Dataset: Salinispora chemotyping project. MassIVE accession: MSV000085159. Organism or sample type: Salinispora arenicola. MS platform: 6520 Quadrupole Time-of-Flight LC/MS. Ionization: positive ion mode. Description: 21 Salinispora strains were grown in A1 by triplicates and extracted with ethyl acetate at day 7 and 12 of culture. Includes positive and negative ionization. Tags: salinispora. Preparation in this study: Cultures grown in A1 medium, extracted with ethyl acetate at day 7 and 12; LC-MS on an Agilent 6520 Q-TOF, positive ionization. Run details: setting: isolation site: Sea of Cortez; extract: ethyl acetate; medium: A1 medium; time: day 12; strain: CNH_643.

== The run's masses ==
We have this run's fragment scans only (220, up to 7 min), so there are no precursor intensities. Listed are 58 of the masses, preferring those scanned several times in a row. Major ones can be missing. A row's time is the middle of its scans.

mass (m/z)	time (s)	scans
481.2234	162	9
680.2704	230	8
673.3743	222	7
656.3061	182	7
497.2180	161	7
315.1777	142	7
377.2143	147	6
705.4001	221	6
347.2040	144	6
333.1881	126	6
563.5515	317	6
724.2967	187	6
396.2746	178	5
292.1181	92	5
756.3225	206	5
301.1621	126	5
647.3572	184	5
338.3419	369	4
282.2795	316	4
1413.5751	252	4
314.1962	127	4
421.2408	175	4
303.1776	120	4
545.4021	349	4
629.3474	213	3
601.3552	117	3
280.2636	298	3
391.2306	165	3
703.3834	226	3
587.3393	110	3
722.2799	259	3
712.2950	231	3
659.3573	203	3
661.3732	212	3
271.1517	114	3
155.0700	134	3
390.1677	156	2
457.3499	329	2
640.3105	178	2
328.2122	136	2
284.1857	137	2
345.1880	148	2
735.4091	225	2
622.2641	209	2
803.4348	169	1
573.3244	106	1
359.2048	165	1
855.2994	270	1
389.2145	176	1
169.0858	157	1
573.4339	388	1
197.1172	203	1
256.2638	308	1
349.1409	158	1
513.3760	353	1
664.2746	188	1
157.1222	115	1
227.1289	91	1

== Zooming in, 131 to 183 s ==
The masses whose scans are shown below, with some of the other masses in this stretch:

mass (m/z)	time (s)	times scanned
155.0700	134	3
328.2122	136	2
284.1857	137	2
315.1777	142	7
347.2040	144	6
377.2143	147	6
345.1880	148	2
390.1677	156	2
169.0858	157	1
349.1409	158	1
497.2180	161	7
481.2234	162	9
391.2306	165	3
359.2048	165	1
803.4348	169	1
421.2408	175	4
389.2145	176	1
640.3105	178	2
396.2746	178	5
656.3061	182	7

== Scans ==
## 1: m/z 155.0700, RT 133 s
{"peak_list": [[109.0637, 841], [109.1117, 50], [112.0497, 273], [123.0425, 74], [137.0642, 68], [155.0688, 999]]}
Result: Ion C8H11O3+, likely [M+H]+ of C8H10O3; structure open. Confidence 0.85.
Candidates for C8H10O3 [M+H]+, with the chance of each: 2,6-Dihydroxy-4-Methoxytoluene, COc1cc(O)c(C)c(O)c1: 20%; something else: 80%
Peak assignments: 109.0637: C7H9O+; 155.0688: precursor

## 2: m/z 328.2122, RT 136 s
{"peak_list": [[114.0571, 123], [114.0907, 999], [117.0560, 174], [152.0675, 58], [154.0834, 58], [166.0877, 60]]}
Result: Tentative formulas, best first: C17H30NO5+, score 0.39.

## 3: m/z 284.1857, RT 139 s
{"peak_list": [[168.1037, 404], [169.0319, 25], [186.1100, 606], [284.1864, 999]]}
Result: Best ion formula, uncertain: C15H26NO4+. Some main peaks are unassigned, so the spectrum may be mixed.

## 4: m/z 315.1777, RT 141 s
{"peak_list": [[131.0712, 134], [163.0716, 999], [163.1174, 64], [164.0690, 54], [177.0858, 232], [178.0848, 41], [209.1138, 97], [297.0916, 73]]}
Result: No annotation.

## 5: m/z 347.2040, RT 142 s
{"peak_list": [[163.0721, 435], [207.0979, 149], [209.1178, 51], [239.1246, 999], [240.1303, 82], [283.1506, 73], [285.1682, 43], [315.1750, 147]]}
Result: Tentatively COCNc1nc(N(COC)COC)nc(N(COC)COC)n1 (C13H26N6O5, [M+H]+). Confidence 0.68.
Candidates for C13H26N6O5 [M+H]+, with the chance of each: COCNc1nc(N(COC)COC)nc(N(COC)COC)n1: 68%; something else: 32%
Peak assignments: 207.0979: C7H15N2O5+; 239.1246: C11H17N3O3+•; 283.1506: C11H19N6O3+; 315.1750: C12H23N6O4+

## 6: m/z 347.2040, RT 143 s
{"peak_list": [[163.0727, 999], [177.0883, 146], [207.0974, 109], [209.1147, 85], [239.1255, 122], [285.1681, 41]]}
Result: Tentatively COCNc1nc(N(COC)COC)nc(N(COC)COC)n1 (C13H26N6O5, [M+H]+). Confidence 0.68. Likely class: Triazines.
Candidates for C13H26N6O5 [M+H]+, with the chance of each: COCNc1nc(N(COC)COC)nc(N(COC)COC)n1: 68%; something else: 32%
Peak assignments: 163.0727: C6H7N6+; 177.0883: C7H9N6+; 207.0974: C7H15N2O5+; 239.1255: C11H17N3O3+•

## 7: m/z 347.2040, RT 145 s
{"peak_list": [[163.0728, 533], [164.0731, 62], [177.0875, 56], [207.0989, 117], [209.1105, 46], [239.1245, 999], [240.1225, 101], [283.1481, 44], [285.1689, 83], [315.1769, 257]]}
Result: Tentatively COCNc1nc(N(COC)COC)nc(N(COC)COC)n1 (C13H26N6O5, [M+H]+). Confidence 0.68.
Candidates for C13H26N6O5 [M+H]+, with the chance of each: COCNc1nc(N(COC)COC)nc(N(COC)COC)n1: 68%; something else: 32%
Peak assignments: 163.0728: C6H7N6+; 207.0989: C10H13N3O2+•; 239.1245: C11H17N3O3+•; 315.1769: C12H23N6O4+

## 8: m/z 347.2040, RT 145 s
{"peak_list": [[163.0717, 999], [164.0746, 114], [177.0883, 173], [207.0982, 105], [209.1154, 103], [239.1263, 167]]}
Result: Tentatively COCNc1nc(N(COC)COC)nc(N(COC)COC)n1 (C13H26N6O5, [M+H]+). Confidence 0.69.
Candidates for C13H26N6O5 [M+H]+, with the chance of each: COCNc1nc(N(COC)COC)nc(N(COC)COC)n1: 69%; something else: 31%
Peak assignments: 177.0883: C7H9N6+; 207.0982: C7H15N2O5+; 239.1263: C11H17N3O3+•

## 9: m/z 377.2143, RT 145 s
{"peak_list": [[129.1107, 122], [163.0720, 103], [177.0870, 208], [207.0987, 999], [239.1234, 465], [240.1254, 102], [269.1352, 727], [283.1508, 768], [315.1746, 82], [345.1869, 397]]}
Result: [M+H]+ of C14H28N6O6, probably COCN(CO)c1nc(N(COC)COC)nc(N(COC)COC)n1. Confidence 0.77.
Candidates for C14H28N6O6 [M+H]+, with the chance of each: COCN(CO)c1nc(N(COC)COC)nc(N(COC)COC)n1: 77%; COCN(COC)c1nc(N(COC)COC)nc(N(COC)OC)n1: 5%; something else: 18%
Peak assignments: 239.1234: C8H19N2O6+; 269.1352: C12H19N3O4+•; 283.1508: C11H19N6O3+; 315.1746: C12H23N6O4+; 345.1869: C13H25N6O5+

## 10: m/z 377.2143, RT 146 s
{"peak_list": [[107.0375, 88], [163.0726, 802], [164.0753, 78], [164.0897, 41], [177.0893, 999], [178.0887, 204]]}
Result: Likely COCN(CO)c1nc(N(COC)COC)nc(N(COC)COC)n1 or a close isomer (C14H28N6O6, [M+H]+). Confidence 0.71.
Candidates for C14H28N6O6 [M+H]+, with the chance of each: COCN(CO)c1nc(N(COC)COC)nc(N(COC)COC)n1: 47%; COCN(COC)c1nc(N(COC)COC)nc(N(COC)OC)n1: 9%; something else: 44%
Peak assignments: 163.0726: C6H7N6+

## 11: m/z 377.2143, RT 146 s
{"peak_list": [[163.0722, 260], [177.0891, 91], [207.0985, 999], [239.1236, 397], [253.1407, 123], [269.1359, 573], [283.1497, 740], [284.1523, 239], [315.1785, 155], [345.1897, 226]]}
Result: [M+H]+ of C14H28N6O6, probably COCN(CO)c1nc(N(COC)COC)nc(N(COC)COC)n1. Confidence 0.76.
Candidates for C14H28N6O6 [M+H]+, with the chance of each: COCN(CO)c1nc(N(COC)COC)nc(N(COC)COC)n1: 76%; COCN(COC)c1nc(N(COC)COC)nc(N(COC)OC)n1: 5%; something else: 19%
Peak assignments: 239.1236: C8H19N2O6+; 253.1407: C9H21N2O6+; 269.1359: C12H19N3O4+•; 283.1497: C11H19N6O3+; 345.1897: C13H25N6O5+

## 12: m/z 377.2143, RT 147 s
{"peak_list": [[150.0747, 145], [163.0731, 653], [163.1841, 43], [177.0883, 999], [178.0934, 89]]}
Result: [M+H]+ of C14H28N6O6, probably COCN(CO)c1nc(N(COC)COC)nc(N(COC)COC)n1. Confidence 0.79.
Candidates for C14H28N6O6 [M+H]+, with the chance of each: COCN(CO)c1nc(N(COC)COC)nc(N(COC)COC)n1: 79%; COCN(COC)c1nc(N(COC)COC)nc(N(COC)OC)n1: 5%; something else: 16%
Peak assignments: 163.0731: C6H7N6+; 177.0883: C7H9N6+

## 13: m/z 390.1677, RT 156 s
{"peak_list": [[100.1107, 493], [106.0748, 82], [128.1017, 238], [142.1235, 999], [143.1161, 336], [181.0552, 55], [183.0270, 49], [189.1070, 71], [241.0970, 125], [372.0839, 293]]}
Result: By mass alone: 142.1235 C8H16NO+, 100.1107 C6H14N+.

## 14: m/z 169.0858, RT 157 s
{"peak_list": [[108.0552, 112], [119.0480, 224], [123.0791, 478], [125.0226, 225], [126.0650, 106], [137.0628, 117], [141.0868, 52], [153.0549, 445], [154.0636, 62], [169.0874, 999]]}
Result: Precursor loses CH2O2 to 123.0791. Tentative formulas, best first: C9H13O3+, score 0.90. Top candidate: [M+H]+ of C9H12O3. Assuming C9H13O3+: assigned ions: 153.0549 C8H9O3+, 125.0226 C6H5O3+, 123.0791 C8H11O+, 119.0480 C8H7O+.

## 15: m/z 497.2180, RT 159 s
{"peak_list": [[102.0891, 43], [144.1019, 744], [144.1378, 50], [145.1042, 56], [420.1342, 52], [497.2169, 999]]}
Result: Ion C29H29N4O4+, likely [M+H]+ of C29H28N4O4; structure open. This scan alone may not settle the call. Confidence 0.72.
Candidates for C29H28N4O4 [M+H]+, with the chance of each: 4'-N-methyl-5'-hydroxystaurosporine, COC1C(N(C)C)C(O)C2OC1(C)n1c3ccccc3c3c4c(c5c6ccccc6n2c5c31)C(=O)NC4: 12%; COC1C(N(C)C)CC2OC1(C)n1c3ccccc3c3c4c(c5c6ccccc6n2c5c31)C(=O)NC4O (in silico): 3%; something else: 85%
Peak assignments: 144.1019: C7H14NO2+; 144.1378: C8H18NO+; 420.1342: C26H18N3O3+; 497.2169: precursor

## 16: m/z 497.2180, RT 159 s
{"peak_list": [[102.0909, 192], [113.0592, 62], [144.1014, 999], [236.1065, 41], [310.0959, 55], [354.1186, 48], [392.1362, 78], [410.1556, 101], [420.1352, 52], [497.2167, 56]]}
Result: Ion C29H29N4O4+, likely [M+H]+ of C29H28N4O4; structure open. Confidence 0.76. Likely class: Indoles and derivatives.
Candidates for C29H28N4O4 [M+H]+, with the chance of each: 4'-N-methyl-5'-hydroxystaurosporine, COC1C(N(C)C)C(O)C2OC1(C)n1c3ccccc3c3c4c(c5c6ccccc6n2c5c31)C(=O)NC4: 13%; COC1C(N(C)C)CC2OC1(C)n1c3ccccc3c3c4c(c5c6ccccc6n2c5c31)C(=O)NC4O (in silico): 3%; something else: 84%
Peak assignments: 102.0909: C5H12NO+; 113.0592: C6H9O2+; 144.1014: C7H14NO2+; 236.1065: C16H14NO+; 310.0959: C20H12N3O+; 392.1362: C25H18N3O2+; 420.1352: C26H18N3O3+; 497.2167: precursor

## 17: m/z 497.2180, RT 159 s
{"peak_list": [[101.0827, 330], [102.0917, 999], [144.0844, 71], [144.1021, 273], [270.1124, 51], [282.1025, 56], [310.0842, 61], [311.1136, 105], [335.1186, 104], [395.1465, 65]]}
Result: Ion C29H29N4O4+, likely [M+H]+ of C29H28N4O4; structure open. This scan alone may not settle the call. Confidence 0.72.
Candidates for C29H28N4O4 [M+H]+, with the chance of each: 4'-N-methyl-5'-hydroxystaurosporine, COC1C(N(C)C)C(O)C2OC1(C)n1c3ccccc3c3c4c(c5c6ccccc6n2c5c31)C(=O)NC4: 12%; COC1C(N(C)C)CC2OC1(C)n1c3ccccc3c3c4c(c5c6ccccc6n2c5c31)C(=O)NC4O (in silico): 3%; something else: 85%
Peak assignments: 102.0917: C5H12NO+; 144.1021: C7H14NO2+; 270.1124: C16H16NO3+; 282.1025: C19H12N3+; 311.1136: C16H15N4O3+; 335.1186: C23H15N2O+; 395.1465: C24H19N4O2+

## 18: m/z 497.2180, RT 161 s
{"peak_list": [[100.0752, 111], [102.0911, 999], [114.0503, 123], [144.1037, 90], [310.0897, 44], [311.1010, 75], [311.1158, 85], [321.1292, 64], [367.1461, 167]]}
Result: Ion C29H29N4O4+, likely [M+H]+ of C29H28N4O4; structure open. This scan alone may not settle the call. Confidence 0.72.
Candidates for C29H28N4O4 [M+H]+, with the chance of each: 4'-N-methyl-5'-hydroxystaurosporine, COC1C(N(C)C)C(O)C2OC1(C)n1c3ccccc3c3c4c(c5c6ccccc6n2c5c31)C(=O)NC4: 12%; COC1C(N(C)C)CC2OC1(C)n1c3ccccc3c3c4c(c5c6ccccc6n2c5c31)C(=O)NC4O (in silico): 3%; something else: 85%
Peak assignments: 100.0752: C5H10NO+; 102.0911: C5H12NO+; 311.1010: C17H15N2O4+; 311.1158: C21H15N2O+; 321.1292: C24H17O+; 367.1461: C24H19N2O2+

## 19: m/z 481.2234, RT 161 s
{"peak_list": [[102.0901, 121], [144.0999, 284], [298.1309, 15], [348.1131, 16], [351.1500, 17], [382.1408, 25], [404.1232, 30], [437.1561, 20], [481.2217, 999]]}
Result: Ion C29H29N4O3+, likely [M+H]+ of C29H28N4O3; structure open. Confidence 0.78. Likely class: Indoles and derivatives.
Candidates for C29H28N4O3 [M+H]+, with the chance of each: N,N-Dimethylstaurosporine, COC1C(N(C)C)CC2OC1(C)n1c3ccccc3c3c4c(c5c6ccccc6n2c5c31)C(=O)NC4: 52%; something else: 48%
Peak assignments: 348.1131: C23H14N3O+; 351.1500: C24H19N2O+; 382.1408: C25H20NO3+; 481.2217: precursor

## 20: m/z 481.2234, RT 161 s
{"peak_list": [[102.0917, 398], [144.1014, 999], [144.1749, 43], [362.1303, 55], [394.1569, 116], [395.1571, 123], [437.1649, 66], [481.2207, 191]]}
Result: Tentatively N,N-Dimethylstaurosporine, COC1C(N(C)C)CC2OC1(C)n1c3ccccc3c3c4c(c5c6ccccc6n2c5c31)C(=O)NC4 (C29H28N4O3, [M+H]+). Confidence 0.50.
Candidates for C29H28N4O3 [M+H]+, with the chance of each: N,N-Dimethylstaurosporine, COC1C(N(C)C)CC2OC1(C)n1c3ccccc3c3c4c(c5c6ccccc6n2c5c31)C(=O)NC4: 50%; something else: 50%
Peak assignments: 102.0917: C5H12NO+; 144.1014: C7H14NO2+; 362.1303: C24H16N3O+; 394.1569: C25H20N3O2+; 481.2207: precursor

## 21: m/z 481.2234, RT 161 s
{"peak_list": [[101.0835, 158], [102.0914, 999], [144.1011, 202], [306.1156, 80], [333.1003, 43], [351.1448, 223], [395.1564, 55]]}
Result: Ion C29H29N4O3+, likely [M+H]+ of C29H28N4O3; structure open. This scan alone may not settle the call. Confidence 0.76.
Candidates for C29H28N4O3 [M+H]+, with the chance of each: N,N-Dimethylstaurosporine, COC1C(N(C)C)CC2OC1(C)n1c3ccccc3c3c4c(c5c6ccccc6n2c5c31)C(=O)NC4: 37%; something else: 63%
Peak assignments: 102.0914: C5H12NO+; 144.1011: C7H14NO2+; 333.1003: C23H13N2O+; 351.1448: C19H19N4O3+

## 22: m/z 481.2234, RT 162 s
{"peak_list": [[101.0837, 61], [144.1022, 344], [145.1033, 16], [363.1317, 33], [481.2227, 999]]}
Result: Ion C29H29N4O3+, likely [M+H]+ of C29H28N4O3; structure open. Confidence 0.70.
Candidates for C29H28N4O3 [M+H]+, with the chance of each: N,N-Dimethylstaurosporine, COC1C(N(C)C)CC2OC1(C)n1c3ccccc3c3c4c(c5c6ccccc6n2c5c31)C(=O)NC4: 47%; CCNC1CC2OC(C)(C1OC)n1c3ccccc3c3c4c(c5c6ccccc6n2c5c31)C(=O)NC4: 8%; something else: 45%
Peak assignments: 144.1022: C7H14NO2+; 481.2227: precursor

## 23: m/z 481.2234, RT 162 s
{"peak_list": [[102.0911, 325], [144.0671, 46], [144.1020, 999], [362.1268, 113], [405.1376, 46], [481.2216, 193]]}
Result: Tentatively N,N-Dimethylstaurosporine, COC1C(N(C)C)CC2OC1(C)n1c3ccccc3c3c4c(c5c6ccccc6n2c5c31)C(=O)NC4 (C29H28N4O3, [M+H]+). Confidence 0.52. Likely class: Indoles and derivatives.
Candidates for C29H28N4O3 [M+H]+, with the chance of each: N,N-Dimethylstaurosporine, COC1C(N(C)C)CC2OC1(C)n1c3ccccc3c3c4c(c5c6ccccc6n2c5c31)C(=O)NC4: 52%; something else: 48%
Peak assignments: 102.0911: C5H12NO+; 144.1020: C7H14NO2+; 362.1268: C24H16N3O+; 481.2216: precursor

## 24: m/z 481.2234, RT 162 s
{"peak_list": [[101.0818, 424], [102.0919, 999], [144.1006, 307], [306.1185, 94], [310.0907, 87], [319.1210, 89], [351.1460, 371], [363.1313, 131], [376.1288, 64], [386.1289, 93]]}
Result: Best ion formula, uncertain: C29H29N4O3+. Confidence 0.65.
Candidates for C29H28N4O3 [M+H]+, with the chance of each: N,N-Dimethylstaurosporine, COC1C(N(C)C)CC2OC1(C)n1c3ccccc3c3c4c(c5c6ccccc6n2c5c31)C(=O)NC4: 43%; something else: 57%
Peak assignments: 102.0919: C5H12NO+; 319.1210: C23H15N2+; 386.1289: C26H16N3O+

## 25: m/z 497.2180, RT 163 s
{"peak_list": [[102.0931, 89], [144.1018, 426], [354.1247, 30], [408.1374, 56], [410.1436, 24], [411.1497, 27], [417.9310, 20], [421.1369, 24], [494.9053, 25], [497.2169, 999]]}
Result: Ion C29H29N4O4+, likely [M+H]+ of C29H28N4O4; structure open. Confidence 0.75. Likely class: Indoles and derivatives.
Candidates for C29H28N4O4 [M+H]+, with the chance of each: 4'-N-methyl-5'-hydroxystaurosporine, COC1C(N(C)C)C(O)C2OC1(C)n1c3ccccc3c3c4c(c5c6ccccc6n2c5c31)C(=O)NC4: 13%; COC1C(N(C)C)CC2OC1(C)n1c3ccccc3c3c4c(c5c6ccccc6n2c5c31)C(=O)NC4O (in silico): 3%; something else: 84%
Peak assignments: 144.1018: C7H14NO2+; 497.2169: precursor

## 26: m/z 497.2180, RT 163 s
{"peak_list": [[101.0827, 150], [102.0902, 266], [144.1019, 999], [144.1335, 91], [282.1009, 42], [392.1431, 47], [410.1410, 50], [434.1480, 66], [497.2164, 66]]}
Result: Ion C29H29N4O4+, likely [M+H]+ of C29H28N4O4; structure open. Confidence 0.76.
Candidates for C29H28N4O4 [M+H]+, with the chance of each: 4'-N-methyl-5'-hydroxystaurosporine, COC1C(N(C)C)C(O)C2OC1(C)n1c3ccccc3c3c4c(c5c6ccccc6n2c5c31)C(=O)NC4: 13%; COC1C(N(C)C)CC2OC1(C)n1c3ccccc3c3c4c(c5c6ccccc6n2c5c31)C(=O)NC4O (in silico): 3%; something else: 84%
Peak assignments: 102.0902: C5H12NO+; 144.1019: C7H14NO2+; 282.1009: C19H12N3+; 434.1480: C27H20N3O3+; 497.2164: precursor

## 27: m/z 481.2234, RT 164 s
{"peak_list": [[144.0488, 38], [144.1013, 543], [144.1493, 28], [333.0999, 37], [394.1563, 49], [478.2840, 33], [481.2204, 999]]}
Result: Ion C29H29N4O3+, likely [M+H]+ of C29H28N4O3; structure open. Confidence 0.76. Likely class: Indoles and derivatives. This scan alone may not settle the call.
Candidates for C29H28N4O3 [M+H]+, with the chance of each: N,N-Dimethylstaurosporine, COC1C(N(C)C)CC2OC1(C)n1c3ccccc3c3c4c(c5c6ccccc6n2c5c31)C(=O)NC4: 37%; something else: 63%
Peak assignments: 144.1013: C7H14NO2+; 144.1493: C7H18N3+; 394.1563: C25H20N3O2+; 481.2204: precursor

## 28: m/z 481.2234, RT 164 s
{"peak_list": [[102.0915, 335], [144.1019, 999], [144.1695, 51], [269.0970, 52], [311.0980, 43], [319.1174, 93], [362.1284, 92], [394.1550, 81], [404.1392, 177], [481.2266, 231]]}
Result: Tentatively N,N-Dimethylstaurosporine, COC1C(N(C)C)CC2OC1(C)n1c3ccccc3c3c4c(c5c6ccccc6n2c5c31)C(=O)NC4 (C29H28N4O3, [M+H]+). Confidence 0.50. Likely class: Indoles and derivatives.
Candidates for C29H28N4O3 [M+H]+, with the chance of each: N,N-Dimethylstaurosporine, COC1C(N(C)C)CC2OC1(C)n1c3ccccc3c3c4c(c5c6ccccc6n2c5c31)C(=O)NC4: 50%; something else: 50%
Peak assignments: 102.0915: C5H12NO+; 144.1019: C7H14NO2+; 269.0970: C20H13O+; 319.1174: C18H15N4O2+; 362.1284: C24H16N3O+; 394.1550: C25H20N3O2+; 404.1392: C26H18N3O2+; 481.2266: precursor

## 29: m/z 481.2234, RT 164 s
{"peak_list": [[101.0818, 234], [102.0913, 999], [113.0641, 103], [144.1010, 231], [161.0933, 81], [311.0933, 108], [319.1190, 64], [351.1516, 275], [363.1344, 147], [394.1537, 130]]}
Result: Ion C29H29N4O3+, likely [M+H]+ of C29H28N4O3; structure open. This scan alone may not settle the call. Confidence 0.76.
Candidates for C29H28N4O3 [M+H]+, with the chance of each: N,N-Dimethylstaurosporine, COC1C(N(C)C)CC2OC1(C)n1c3ccccc3c3c4c(c5c6ccccc6n2c5c31)C(=O)NC4: 37%; something else: 63%
Peak assignments: 102.0913: C5H12NO+; 144.1010: C7H14NO2+; 311.0933: C19H11N4O+; 319.1190: C18H15N4O2+; 363.1344: C24H17N3O+•; 394.1537: C25H20N3O2+

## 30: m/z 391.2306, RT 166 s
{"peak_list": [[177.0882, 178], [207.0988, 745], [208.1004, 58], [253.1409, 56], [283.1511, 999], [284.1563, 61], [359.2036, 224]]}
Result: Level 2: Hexa(methoxymethyl)melamine | C15H30N6O6 | [M+H]+ | COCN(COC)c1nc(N(COC)COC)nc(N(COC)COC)n1.
Peak assignments: 177.0882: C7H9N6+; 207.0988: C8H11N6O+; 283.1511: C13H21N3O4+•; 359.2036: C14H27N6O5+

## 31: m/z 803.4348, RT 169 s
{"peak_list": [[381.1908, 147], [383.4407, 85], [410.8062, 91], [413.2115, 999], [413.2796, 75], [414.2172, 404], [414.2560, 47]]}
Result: Comes out with scan 30, and together they fit one molecule, C15H30N6O6, as [M+H]+ there and [2M+Na]+ here. Tentatively Hexa(methoxymethyl)melamine, COCN(COC)c1nc(N(COC)COC)nc(N(COC)COC)n1 (C15H30N6O6, [2M+Na]+). Another ion of the same compound would help confirm this. Confidence 0.57.

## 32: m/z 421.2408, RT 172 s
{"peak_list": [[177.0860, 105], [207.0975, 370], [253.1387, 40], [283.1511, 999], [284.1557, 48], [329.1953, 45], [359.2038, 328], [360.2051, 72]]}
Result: [M+H]+ of C16H32N6O7, probably COCOCN(COC)c1nc(N(COC)COC)nc(N(COC)COC)n1. Confidence 0.74.
Candidates for C16H32N6O7 [M+H]+, with the chance of each: COCOCN(COC)c1nc(N(COC)COC)nc(N(COC)COC)n1: 74%; something else: 26%
Peak assignments: 177.0860: C6H13N2O4+; 253.1387: C9H21N2O6+; 283.1511: C10H23N2O7+; 359.2038: C14H27N6O5+

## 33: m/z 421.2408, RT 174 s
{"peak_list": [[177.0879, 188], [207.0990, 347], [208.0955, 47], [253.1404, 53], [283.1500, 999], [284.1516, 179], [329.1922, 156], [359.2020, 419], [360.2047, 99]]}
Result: [M+H]+ of C16H32N6O7, probably COCOCN(COC)c1nc(N(COC)COC)nc(N(COC)COC)n1. Confidence 0.74.
Candidates for C16H32N6O7 [M+H]+, with the chance of each: COCOCN(COC)c1nc(N(COC)COC)nc(N(COC)COC)n1: 74%; something else: 26%
Peak assignments: 207.0990: C8H11N6O+; 208.0955: C11H14NO3+; 253.1404: C9H21N2O6+; 283.1500: C10H23N2O7+; 329.1922: C13H25N6O4+; 359.2020: C14H27N6O5+

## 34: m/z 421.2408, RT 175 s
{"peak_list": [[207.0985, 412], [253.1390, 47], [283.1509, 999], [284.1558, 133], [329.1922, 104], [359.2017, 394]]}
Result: [M+H]+ of C16H32N6O7, probably COCOCN(COC)c1nc(N(COC)COC)nc(N(COC)COC)n1. Confidence 0.74. Likely class: Organonitrogen compounds.
Candidates for C16H32N6O7 [M+H]+, with the chance of each: COCOCN(COC)c1nc(N(COC)COC)nc(N(COC)COC)n1: 74%; something else: 26%
Peak assignments: 253.1390: C9H21N2O6+; 283.1509: C10H23N2O7+; 329.1922: C13H25N6O4+; 359.2017: C14H27N6O5+

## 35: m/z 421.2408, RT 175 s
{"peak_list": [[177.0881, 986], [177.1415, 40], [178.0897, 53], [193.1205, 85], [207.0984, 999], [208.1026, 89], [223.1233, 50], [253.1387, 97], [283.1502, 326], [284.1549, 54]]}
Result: [M+H]+ of C16H32N6O7, probably COCOCN(COC)c1nc(N(COC)COC)nc(N(COC)COC)n1. Confidence 0.75.
Candidates for C16H32N6O7 [M+H]+, with the chance of each: COCOCN(COC)c1nc(N(COC)COC)nc(N(COC)COC)n1: 75%; something else: 25%
Peak assignments: 177.0881: C7H9N6+; 253.1387: C9H21N2O6+; 283.1502: C10H23N2O7+

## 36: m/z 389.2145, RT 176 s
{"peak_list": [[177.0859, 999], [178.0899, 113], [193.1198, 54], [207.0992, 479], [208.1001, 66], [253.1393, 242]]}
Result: Ion C15H29N6O6+, likely [M+H]+ of C15H28N6O6; structure open. Confidence 0.86.
Candidates for C15H28N6O6 [M+H]+, with the chance of each: COCN(COC)c1nc(N(COC)COC)nc(N2COC(C)OC2)n1: 10%; COCN(COC)c1nc(N(COC)COC)nc(N(COC)C(C)=O)n1 (in silico): 3%; something else: 87%
Peak assignments: 177.0859: C6H13N2O4+; 193.1198: C8H13N6+; 207.0992: C8H11N6O+

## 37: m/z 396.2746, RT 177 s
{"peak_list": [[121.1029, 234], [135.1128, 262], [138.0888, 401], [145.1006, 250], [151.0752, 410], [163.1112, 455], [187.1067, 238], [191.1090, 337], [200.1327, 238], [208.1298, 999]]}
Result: Composition C22H38NO5+; not identified further.

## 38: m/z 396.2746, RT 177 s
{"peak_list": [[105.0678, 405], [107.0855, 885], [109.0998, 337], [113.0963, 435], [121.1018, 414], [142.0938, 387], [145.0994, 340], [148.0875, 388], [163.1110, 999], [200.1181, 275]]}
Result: Best ion formula, uncertain: C22H38NO5+. Confidence 0.86.
Peak assignments: 107.0855: C8H11+; 109.0998: C8H13+; 113.0963: C7H13O+; 121.1018: C9H13+; 148.0875: C10H12O+•; 163.1110: C11H15O+; 200.1181: C14H16O+•

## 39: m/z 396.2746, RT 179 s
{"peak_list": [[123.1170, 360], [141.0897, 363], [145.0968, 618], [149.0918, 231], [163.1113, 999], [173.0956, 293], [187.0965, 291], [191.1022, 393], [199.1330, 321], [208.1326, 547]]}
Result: Ion C22H38NO5+, likely [M+H]+ of C22H37NO5; structure open. Confidence 0.79.
Candidates for C22H37NO5 [M+H]+, with the chance of each: Saliniketal A, CC(=CC=CC(C)C(O)C(C)C(O)C(C)C1OC2(C)CCC(O2)C1C)C(N)=O: 25%; something else: 75%
Peak assignments: 123.1170: C9H15+; 141.0897: C8H13O2+; 163.1113: C11H15O+; 173.0956: C12H13O+; 187.0965: C9H15O4+; 199.1330: C11H19O3+; 208.1326: C12H18NO2+

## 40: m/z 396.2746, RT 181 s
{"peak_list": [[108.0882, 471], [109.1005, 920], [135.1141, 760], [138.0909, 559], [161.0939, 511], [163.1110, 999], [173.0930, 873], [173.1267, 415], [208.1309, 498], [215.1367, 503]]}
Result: Ion C22H38NO5+, likely [M+H]+ of C22H37NO5; structure open. Some main peaks are unassigned, so the spectrum may be mixed.

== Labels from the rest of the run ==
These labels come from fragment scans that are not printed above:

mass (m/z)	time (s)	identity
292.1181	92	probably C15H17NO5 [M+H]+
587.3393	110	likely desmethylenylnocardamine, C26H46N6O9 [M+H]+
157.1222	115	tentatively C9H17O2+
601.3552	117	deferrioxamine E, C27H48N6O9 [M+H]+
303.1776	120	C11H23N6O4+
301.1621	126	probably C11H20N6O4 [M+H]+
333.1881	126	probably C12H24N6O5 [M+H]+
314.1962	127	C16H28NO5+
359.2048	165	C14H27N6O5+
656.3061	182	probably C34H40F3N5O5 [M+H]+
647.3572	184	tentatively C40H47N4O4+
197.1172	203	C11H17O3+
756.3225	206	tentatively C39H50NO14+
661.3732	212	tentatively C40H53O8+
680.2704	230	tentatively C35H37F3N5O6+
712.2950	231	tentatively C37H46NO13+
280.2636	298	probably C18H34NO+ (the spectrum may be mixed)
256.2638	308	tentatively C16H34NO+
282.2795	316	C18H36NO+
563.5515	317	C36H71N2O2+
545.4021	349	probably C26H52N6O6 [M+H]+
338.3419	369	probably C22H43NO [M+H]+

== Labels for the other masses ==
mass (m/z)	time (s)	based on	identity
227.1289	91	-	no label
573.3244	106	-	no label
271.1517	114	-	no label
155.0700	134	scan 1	probably C8H10O3 [M+H]+
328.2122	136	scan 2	no label
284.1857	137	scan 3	tentatively C15H26NO4+ (the spectrum may be mixed)
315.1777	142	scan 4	no label
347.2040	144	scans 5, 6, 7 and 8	tentatively COCNc1nc(N(COC)COC)nc(N(COC)COC)n1, C13H26N6O5 [M+H]+, usually a lab contaminant
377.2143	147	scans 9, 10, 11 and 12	likely COCN(CO)c1nc(N(COC)COC)nc(N(COC)COC)n1, C14H28N6O6 [M+H]+, usually a lab contaminant
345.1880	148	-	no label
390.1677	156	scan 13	no label
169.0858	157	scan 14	no label
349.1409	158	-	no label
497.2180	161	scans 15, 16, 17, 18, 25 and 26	probably C29H28N4O4 [M+H]+
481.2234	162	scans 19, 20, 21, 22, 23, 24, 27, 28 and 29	tentatively N,N-Dimethylstaurosporine, C29H28N4O3 [M+H]+
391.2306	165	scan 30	putatively Hexa(methoxymethyl)melamine, C15H30N6O6 [M+H]+, usually a lab contaminant
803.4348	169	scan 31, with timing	probably [2M+Na]+ of the molecule that gives 391.2306 (putatively Hexa(methoxymethyl)melamine), usually a lab contaminant
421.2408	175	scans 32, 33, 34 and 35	likely COCOCN(COC)c1nc(N(COC)COC)nc(N(COC)COC)n1, C16H32N6O7 [M+H]+, usually a lab contaminant
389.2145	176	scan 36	probably C15H28N6O6 [M+H]+
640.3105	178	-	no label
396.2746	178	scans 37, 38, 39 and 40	probably C22H37NO5 [M+H]+
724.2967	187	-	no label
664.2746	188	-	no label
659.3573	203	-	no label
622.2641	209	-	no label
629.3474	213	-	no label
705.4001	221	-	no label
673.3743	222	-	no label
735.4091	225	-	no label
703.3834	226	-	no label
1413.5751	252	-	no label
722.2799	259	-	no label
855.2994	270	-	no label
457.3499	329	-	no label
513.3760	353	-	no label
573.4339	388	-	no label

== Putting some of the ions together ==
- At 165 s, 2 masses probably come from one molecule, putatively Hexa(methoxymethyl)melamine (C15H30N6O6), usually a lab contaminant: 391.2306 [M+H]+ and 803.4348 [2M+Na]+.